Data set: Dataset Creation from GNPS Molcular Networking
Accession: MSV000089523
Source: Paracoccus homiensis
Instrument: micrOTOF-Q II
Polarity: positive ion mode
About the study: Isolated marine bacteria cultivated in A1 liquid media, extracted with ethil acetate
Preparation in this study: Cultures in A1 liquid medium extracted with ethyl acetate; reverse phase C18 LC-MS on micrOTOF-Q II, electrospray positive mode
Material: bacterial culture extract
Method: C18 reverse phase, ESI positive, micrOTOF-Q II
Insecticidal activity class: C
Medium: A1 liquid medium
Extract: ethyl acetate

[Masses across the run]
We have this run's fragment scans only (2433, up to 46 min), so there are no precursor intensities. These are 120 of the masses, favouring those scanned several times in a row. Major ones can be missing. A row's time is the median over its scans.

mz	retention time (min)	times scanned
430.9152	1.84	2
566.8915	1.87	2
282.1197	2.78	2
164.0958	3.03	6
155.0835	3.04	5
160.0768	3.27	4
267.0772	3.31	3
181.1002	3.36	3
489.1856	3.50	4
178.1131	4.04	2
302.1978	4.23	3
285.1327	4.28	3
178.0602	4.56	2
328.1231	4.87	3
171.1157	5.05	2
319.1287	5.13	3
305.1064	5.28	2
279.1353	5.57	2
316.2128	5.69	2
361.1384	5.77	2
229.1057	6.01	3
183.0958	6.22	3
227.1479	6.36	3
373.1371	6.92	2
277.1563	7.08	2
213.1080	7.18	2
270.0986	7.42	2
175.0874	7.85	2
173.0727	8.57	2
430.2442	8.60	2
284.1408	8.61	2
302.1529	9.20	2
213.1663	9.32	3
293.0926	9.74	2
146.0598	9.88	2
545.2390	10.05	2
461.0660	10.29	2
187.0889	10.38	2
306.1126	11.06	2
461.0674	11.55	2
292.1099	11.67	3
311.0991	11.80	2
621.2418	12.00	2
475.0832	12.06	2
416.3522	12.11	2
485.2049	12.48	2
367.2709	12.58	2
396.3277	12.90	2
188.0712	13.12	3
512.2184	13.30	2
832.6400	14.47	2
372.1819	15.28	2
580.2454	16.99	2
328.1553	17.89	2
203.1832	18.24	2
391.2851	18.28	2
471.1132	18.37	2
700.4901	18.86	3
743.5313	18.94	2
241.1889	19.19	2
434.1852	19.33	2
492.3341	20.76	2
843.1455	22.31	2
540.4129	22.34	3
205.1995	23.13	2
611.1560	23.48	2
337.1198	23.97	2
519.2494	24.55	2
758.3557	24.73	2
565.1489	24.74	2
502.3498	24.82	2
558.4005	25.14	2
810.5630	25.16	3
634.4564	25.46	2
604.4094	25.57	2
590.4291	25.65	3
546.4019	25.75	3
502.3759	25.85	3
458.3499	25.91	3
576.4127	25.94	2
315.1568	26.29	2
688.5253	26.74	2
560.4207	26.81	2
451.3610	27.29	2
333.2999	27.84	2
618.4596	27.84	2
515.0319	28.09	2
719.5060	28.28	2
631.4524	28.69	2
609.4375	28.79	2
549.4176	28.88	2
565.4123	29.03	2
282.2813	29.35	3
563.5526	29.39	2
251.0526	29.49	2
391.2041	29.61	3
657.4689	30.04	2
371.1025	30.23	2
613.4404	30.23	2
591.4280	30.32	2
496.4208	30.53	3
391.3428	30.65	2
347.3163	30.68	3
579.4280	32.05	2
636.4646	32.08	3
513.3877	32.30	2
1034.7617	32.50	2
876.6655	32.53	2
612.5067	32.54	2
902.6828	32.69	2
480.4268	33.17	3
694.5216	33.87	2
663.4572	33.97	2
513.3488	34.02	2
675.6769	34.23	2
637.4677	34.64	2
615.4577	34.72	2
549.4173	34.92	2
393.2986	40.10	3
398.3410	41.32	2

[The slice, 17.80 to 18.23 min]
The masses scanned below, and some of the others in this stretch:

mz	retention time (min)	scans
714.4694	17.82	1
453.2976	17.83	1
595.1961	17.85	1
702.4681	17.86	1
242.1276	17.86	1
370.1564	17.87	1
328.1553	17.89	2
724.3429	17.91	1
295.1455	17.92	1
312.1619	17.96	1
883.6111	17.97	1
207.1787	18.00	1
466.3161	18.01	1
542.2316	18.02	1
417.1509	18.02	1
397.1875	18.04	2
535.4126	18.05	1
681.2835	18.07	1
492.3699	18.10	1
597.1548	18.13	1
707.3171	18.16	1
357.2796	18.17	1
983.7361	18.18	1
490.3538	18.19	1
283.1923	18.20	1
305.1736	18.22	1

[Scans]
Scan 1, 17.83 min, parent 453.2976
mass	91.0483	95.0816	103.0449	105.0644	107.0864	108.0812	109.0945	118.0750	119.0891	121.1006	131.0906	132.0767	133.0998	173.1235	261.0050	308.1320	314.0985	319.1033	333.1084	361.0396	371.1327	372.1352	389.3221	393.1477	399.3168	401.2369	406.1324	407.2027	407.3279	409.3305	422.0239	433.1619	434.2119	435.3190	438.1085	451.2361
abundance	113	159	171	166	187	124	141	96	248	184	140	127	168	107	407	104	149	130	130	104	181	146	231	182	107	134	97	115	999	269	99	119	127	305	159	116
Small ions: 121.1006 C9H13+, 108.0812 C7H10N+, 105.0644 C3H9N2O2+.

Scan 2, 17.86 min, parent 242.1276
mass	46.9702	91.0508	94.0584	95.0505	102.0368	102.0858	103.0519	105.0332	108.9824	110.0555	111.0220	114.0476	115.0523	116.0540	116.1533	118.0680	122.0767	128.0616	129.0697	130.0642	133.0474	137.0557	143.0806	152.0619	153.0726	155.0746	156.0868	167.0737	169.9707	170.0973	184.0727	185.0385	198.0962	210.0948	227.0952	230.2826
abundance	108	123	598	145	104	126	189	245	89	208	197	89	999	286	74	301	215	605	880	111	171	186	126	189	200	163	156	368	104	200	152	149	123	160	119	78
Small ions: 130.0642 C9H8N+, 129.0697 C10H9+.

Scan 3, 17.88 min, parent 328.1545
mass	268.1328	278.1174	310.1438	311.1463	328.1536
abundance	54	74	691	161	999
Formula C19H21NO4, ion [M+H]+. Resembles Naloxone (C=CCN1CCC23c4c5ccc(O)c4OC2C(=O)CCC3(O)C1C5) but not peak for peak; possibly an isomer.
Peaks: 268.1328 = C17H18NO2+ (C2H4O2 lost) | 310.1438 = C19H20NO3+ (H2O lost) | 328.1536 = C19H22NO4+ precursor

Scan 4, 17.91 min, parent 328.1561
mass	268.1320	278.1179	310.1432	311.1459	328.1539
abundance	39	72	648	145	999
Ion formula C19H22NO4+; adduct and structure open.
Peaks: 268.1320 = C17H18NO2+ (C2H4O2 lost) | 278.1179 = C18H16NO2+ | 310.1432 = C19H20NO3+ (H2O lost) | 328.1539 = C19H22NO4+ precursor

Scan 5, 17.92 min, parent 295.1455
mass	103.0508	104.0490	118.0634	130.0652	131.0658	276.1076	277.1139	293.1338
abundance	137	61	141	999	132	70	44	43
Ion formula C18H19N2O2+; adduct and structure open.
Peaks: 103.0508 = C3H7N2O2+ | 104.0490 = C7H6N+ | 130.0652 = C9H8N+

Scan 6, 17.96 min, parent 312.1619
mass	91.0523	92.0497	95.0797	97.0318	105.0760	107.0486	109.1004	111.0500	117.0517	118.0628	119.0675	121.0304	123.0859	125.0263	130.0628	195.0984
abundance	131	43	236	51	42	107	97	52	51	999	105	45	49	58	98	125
Small ions: 109.1004 C8H13+. Formula candidates: C19H22NO3+ 0.28; C16H26NO3S+ 0.08.

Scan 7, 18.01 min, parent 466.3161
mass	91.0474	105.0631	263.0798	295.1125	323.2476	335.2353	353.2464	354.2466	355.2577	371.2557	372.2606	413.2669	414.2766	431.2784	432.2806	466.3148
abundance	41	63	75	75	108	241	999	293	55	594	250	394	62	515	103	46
C26H44NO6+; most likely C26H40O6 as [M+NH4]+. No structure assigned.
Peaks: 335.2353 = C24H31O+ | 353.2464 = C24H33O2+ | 371.2557 = C24H35O3+ | 413.2669 = C26H37O4+ (2 H2O + NH3 lost) | 431.2784 = C26H39O5+ (H2O + NH3 lost) | 466.3148 = C26H44NO6+ precursor

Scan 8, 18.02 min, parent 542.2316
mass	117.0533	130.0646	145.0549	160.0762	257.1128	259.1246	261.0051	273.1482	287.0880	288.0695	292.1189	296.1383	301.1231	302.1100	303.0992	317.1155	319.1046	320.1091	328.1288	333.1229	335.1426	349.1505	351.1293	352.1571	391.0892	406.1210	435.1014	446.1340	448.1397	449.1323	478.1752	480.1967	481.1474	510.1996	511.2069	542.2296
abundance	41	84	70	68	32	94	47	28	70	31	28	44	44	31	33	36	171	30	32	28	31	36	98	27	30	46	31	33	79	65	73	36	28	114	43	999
Mass differences fit CH4O to 510.1996. Small ions: 130.0646 C9H8N+, 117.0533 C5H9O3+.

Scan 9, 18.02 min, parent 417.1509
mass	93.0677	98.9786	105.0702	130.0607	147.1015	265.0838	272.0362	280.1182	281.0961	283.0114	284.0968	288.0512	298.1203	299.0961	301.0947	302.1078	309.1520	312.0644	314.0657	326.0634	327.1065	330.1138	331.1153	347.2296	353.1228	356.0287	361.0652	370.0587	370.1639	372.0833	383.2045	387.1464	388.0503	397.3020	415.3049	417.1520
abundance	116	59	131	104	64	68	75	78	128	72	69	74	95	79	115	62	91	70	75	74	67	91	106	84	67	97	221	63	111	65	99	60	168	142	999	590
Small ions: 147.1015 C7H15O3+, 105.0702 C8H9+.

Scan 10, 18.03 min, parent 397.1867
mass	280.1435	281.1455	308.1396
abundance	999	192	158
[M+H]+ of C21H24N4O4; a weak lead is CC(C)CC(NC(=O)c1cc2c(cn1)[nH]c1ccccc12)C(=O)NC(C)C(=O)O or something close to it.
Candidates for C21H24N4O4 [M+H]+, with the chance of each: 0.18 CC(C)CC(NC(=O)c1cc2c(cn1)[nH]c1ccccc12)C(=O)NC(C)C(=O)O | 0.11 CCC(C)C(NC(=O)c1cc2c(cn1)[nH]c1ccccc12)C(=O)NC(C)C(=O)O | 0.71 none of these
Peaks: 280.1435 = C17H18N3O+

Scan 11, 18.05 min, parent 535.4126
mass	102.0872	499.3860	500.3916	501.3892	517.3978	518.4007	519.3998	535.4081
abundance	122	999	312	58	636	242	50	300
C31H55N2O5+; most likely C31H54N2O5 as [M+H]+. No structure assigned.
Candidates for C31H54N2O5 [M+H]+, with the chance of each: 0.06 CC(=O)N(O)CCCCCNC(=O)CCC(C)C1CCC2C3C(O)CC4CC(O)CCC4(C)C3CCC12C (in silico) | 0.05 CC(=O)N(O)CCCCCNC(=O)CCC(C)C1CCC2C3CCC4CC(O)CCC4(C)C3CC(O)C12C (in silico) | 0.89 none of these
Peaks: 499.3860 = C31H51N2O3+ (2 H2O lost) | 517.3978 = C31H53N2O4+ (H2O lost) | 535.4081 = C31H55N2O5+ precursor

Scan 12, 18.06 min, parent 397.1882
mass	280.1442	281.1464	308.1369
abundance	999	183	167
[M+H]+ of C21H24N4O4; a weak lead is CC(C)CC(NC(=O)c1cc2c(cn1)[nH]c1ccccc12)C(=O)NC(C)C(=O)O or something close to it.
Candidates for C21H24N4O4 [M+H]+, with the chance of each: 0.18 CC(C)CC(NC(=O)c1cc2c(cn1)[nH]c1ccccc12)C(=O)NC(C)C(=O)O | 0.11 CCC(C)C(NC(=O)c1cc2c(cn1)[nH]c1ccccc12)C(=O)NC(C)C(=O)O | 0.71 none of these
Peaks: 280.1442 = C17H18N3O+ | 308.1369 = C18H18N3O2+ (C3H7NO2 lost)

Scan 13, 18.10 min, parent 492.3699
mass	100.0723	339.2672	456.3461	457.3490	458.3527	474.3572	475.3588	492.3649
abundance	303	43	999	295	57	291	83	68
C29H50NO5+; most likely C29H49NO5 as [M+H]+. No structure assigned. A better scan would help confirm this.
Peaks: 456.3461 = C29H46NO3+ (2 H2O lost) | 474.3572 = C29H48NO4+ (H2O lost) | 492.3649 = C29H50NO5+ precursor

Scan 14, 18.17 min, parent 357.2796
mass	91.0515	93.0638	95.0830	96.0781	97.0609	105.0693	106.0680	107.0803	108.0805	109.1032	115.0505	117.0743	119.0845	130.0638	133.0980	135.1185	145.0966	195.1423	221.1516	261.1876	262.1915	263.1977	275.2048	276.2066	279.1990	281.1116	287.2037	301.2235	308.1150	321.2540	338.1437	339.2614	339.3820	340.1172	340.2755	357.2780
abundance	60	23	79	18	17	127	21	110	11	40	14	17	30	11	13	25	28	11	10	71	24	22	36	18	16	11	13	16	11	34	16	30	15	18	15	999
Best ion formula, uncertain: C24H37O2+.

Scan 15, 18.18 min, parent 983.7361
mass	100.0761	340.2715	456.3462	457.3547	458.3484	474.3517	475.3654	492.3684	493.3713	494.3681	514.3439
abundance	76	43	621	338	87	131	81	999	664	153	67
Comes out with scan 13, and together they fit one molecule, C29H49NO5, as [M+H]+ there and [2M+H]+ here. That would make the ion C58H99N2O10+.
Peaks: 100.0761 = C5H10NO+ | 456.3462 = C29H46NO3+ | 457.3547 = C32H45N2+ | 475.3654 = C32H47N2O+ | 493.3713 = C26H53O8+ | 494.3681 = C25H52NO8+ | 514.3439 = C38H44N+

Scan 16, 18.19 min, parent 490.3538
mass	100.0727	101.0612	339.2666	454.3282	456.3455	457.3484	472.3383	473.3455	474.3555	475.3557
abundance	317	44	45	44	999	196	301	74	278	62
Ion formula C29H48NO5+; adduct and structure open.

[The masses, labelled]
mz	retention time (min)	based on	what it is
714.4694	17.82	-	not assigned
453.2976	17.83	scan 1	not assigned
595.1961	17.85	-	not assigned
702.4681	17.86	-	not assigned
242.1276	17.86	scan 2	not assigned
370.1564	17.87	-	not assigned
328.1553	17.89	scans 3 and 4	tentatively Naloxone or an isomer, C19H21NO4 [M+H]+
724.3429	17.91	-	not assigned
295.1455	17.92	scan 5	C18H19N2O2+
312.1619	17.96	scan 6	not assigned
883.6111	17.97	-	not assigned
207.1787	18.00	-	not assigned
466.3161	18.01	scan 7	probably C26H40O6 [M+NH4]+
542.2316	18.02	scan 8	not assigned
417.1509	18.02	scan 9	not assigned
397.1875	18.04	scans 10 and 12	tentatively CC(C)CC(NC(=O)c1cc2c(cn1)[nH]c1ccccc12)C(=O)NC(C)C(=O)O or an isomer, C21H24N4O4 [M+H]+
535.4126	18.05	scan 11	probably C31H54N2O5 [M+H]+
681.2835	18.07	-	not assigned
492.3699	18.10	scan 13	probably C29H49NO5 [M+H]+
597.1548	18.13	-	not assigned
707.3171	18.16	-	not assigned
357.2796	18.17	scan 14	tentatively C24H37O2+
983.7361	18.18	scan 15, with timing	probably [2M+H]+ of the molecule that gives 492.3699 (C29H49NO5)
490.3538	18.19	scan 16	probably C29H48NO5+
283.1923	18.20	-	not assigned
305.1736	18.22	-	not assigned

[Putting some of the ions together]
- At 18.10 min, 2 masses probably come from one molecule, C29H49NO5: 492.3699 [M+H]+ and 983.7361 [2M+H]+.